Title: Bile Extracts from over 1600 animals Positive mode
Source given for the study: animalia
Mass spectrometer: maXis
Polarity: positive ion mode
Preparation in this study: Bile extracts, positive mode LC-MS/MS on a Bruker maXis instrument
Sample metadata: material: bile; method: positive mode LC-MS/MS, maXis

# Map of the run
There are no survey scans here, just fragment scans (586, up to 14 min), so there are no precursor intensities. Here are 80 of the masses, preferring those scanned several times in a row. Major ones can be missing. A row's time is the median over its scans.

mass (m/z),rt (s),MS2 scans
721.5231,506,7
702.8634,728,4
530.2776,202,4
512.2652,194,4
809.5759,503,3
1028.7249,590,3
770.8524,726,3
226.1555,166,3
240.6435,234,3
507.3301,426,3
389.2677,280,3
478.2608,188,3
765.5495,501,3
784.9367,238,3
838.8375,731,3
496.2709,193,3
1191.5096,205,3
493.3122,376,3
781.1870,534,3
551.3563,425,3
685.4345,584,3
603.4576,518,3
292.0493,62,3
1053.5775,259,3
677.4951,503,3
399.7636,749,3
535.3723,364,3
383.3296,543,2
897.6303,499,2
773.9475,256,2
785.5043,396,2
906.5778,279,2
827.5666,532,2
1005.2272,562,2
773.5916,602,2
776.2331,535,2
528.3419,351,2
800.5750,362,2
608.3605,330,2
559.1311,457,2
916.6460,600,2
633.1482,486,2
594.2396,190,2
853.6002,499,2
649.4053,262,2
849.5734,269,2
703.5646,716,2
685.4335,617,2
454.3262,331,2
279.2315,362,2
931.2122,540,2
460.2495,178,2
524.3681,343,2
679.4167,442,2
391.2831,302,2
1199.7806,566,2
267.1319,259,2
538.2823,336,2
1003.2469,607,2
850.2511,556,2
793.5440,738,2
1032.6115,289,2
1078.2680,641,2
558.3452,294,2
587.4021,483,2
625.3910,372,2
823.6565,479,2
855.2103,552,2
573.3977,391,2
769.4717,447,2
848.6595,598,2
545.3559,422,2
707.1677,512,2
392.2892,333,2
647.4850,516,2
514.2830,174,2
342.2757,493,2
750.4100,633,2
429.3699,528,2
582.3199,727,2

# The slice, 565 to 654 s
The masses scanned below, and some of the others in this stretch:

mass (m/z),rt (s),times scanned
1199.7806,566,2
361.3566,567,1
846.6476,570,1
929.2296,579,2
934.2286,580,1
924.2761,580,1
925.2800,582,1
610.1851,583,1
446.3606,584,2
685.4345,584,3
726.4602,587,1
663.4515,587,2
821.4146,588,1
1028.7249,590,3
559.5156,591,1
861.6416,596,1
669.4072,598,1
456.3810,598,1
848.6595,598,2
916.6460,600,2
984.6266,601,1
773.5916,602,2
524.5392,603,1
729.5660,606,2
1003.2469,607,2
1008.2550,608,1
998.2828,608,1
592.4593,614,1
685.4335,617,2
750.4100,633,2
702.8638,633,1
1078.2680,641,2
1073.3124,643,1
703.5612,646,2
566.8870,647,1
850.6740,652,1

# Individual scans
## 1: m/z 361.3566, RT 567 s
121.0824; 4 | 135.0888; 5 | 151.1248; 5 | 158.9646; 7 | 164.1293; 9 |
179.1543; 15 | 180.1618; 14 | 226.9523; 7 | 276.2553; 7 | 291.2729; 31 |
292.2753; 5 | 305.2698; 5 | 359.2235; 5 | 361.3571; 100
Best ion formula, uncertain: C24H45N2+. A better scan would help confirm this.

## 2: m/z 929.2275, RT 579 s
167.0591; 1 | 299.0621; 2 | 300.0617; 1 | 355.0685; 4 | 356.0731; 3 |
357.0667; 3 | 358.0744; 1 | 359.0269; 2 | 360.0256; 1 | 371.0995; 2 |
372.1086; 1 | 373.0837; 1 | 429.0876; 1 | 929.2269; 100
Reads as siloxane background ion.

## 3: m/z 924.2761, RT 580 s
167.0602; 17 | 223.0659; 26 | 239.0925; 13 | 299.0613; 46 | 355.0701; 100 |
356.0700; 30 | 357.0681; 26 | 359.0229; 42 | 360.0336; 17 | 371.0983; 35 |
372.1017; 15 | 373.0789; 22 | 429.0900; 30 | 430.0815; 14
Reads as siloxane background ion.

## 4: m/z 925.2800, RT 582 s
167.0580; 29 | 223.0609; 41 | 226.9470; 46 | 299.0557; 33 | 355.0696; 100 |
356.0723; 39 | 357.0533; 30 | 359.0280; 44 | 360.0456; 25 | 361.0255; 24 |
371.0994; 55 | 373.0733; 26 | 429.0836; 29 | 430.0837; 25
Reads as siloxane background ion. A better scan would help confirm this.

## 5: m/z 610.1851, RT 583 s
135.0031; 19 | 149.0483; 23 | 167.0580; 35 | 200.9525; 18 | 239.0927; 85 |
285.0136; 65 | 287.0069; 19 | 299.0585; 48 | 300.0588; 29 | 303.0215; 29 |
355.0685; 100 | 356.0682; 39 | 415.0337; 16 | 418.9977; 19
Reads as siloxane background ion. A better scan would help confirm this.

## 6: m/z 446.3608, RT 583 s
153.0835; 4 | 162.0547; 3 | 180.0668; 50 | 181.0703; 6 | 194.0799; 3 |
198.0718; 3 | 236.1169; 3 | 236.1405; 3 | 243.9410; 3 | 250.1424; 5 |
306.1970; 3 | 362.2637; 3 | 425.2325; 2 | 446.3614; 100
Best ion formula, uncertain: C28H48NO3+. A better scan would help confirm this.
Peaks: 162.0547 C9H8NO2+; 180.0668 C9H10NO3+; 194.0799 C10H12NO3+; 250.1424 C14H20NO3+; 446.3614 precursor

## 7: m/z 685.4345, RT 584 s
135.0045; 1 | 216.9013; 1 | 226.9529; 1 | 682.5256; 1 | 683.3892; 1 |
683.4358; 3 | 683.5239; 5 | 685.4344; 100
Best ion formula, uncertain: C42H63NaO4P+. This ion alone may not settle the call.

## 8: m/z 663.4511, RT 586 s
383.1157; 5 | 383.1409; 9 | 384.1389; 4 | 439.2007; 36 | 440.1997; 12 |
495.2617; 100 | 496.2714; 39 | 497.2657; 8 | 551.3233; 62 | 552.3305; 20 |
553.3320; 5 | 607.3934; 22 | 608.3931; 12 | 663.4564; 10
Ion formula C42H64O4P+; adduct and structure open. A better scan would help confirm this.

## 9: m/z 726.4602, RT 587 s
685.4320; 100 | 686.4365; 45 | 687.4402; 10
Candidate ion formulas, none certain: C35H68NO14+ 0.51.

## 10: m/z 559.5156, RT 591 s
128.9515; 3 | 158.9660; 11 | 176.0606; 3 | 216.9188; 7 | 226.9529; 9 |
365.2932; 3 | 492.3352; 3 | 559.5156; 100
Reads as inorganic or metal-containing ion.

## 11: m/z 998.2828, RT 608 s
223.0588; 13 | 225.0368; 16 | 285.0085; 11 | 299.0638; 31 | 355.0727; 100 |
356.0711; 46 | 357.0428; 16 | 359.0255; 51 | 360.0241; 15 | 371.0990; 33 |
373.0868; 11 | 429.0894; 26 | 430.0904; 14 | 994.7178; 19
Reads as siloxane background ion.

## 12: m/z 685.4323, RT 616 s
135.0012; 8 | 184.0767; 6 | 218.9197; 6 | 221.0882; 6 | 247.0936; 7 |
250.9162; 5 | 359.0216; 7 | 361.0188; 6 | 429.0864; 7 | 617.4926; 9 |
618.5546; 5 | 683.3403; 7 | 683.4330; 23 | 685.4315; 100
Reads as siloxane background ion. A better scan would help confirm this.

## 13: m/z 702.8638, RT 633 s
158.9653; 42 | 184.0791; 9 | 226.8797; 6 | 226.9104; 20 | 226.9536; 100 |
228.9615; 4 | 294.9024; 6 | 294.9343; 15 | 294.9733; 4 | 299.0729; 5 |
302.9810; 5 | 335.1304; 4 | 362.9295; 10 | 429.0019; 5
Reads as salt cluster ion.

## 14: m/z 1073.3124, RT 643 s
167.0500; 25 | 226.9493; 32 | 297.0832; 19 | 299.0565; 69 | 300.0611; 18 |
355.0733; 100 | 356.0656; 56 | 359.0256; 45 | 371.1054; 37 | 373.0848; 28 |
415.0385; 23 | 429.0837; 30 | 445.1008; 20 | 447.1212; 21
Best ion formula, uncertain: C50H57O26+.
Peaks: 167.0500 C12H7O+; 297.0832 C10H17O10+; 299.0565 C16H11O6+; 359.0256 C13H11O12+; 371.1054 C27H15O2+; 429.0837 C21H17O10+

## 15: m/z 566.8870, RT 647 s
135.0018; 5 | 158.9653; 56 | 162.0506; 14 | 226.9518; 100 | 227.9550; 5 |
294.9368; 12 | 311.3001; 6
Reads as salt cluster ion.

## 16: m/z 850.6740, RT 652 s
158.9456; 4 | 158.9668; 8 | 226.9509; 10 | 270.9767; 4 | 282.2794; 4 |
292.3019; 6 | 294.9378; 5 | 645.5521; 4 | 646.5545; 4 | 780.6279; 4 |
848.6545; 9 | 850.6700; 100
Best ion formula, uncertain: C48H93NNaO9+. This ion alone may not settle the call.

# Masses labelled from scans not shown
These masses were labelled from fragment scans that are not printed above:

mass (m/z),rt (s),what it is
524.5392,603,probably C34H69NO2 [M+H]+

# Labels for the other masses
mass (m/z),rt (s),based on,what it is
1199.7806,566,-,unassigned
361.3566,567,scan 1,tentatively C24H45N2+
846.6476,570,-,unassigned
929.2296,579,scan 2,probably a siloxane background ion
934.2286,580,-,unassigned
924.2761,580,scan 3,probably a siloxane background ion
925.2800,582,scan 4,probably a siloxane background ion
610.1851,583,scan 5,probably a siloxane background ion
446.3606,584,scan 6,tentatively C28H48NO3+
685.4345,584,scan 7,tentatively C42H63NaO4P+
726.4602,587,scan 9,unassigned
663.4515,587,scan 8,probably C42H64O4P+
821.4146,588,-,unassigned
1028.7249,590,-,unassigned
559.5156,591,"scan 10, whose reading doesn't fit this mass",unassigned
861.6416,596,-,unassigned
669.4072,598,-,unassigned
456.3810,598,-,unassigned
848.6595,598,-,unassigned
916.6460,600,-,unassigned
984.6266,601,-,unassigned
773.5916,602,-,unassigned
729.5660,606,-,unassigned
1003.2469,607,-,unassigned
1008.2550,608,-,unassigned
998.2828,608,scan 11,probably a siloxane background ion
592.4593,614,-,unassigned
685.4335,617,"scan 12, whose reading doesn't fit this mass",unassigned
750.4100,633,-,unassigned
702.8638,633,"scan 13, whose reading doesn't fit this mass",unassigned
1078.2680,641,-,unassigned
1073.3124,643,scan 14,tentatively C50H57O26+
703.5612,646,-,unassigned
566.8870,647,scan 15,probably a salt cluster ion
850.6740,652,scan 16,tentatively C48H93NNaO9+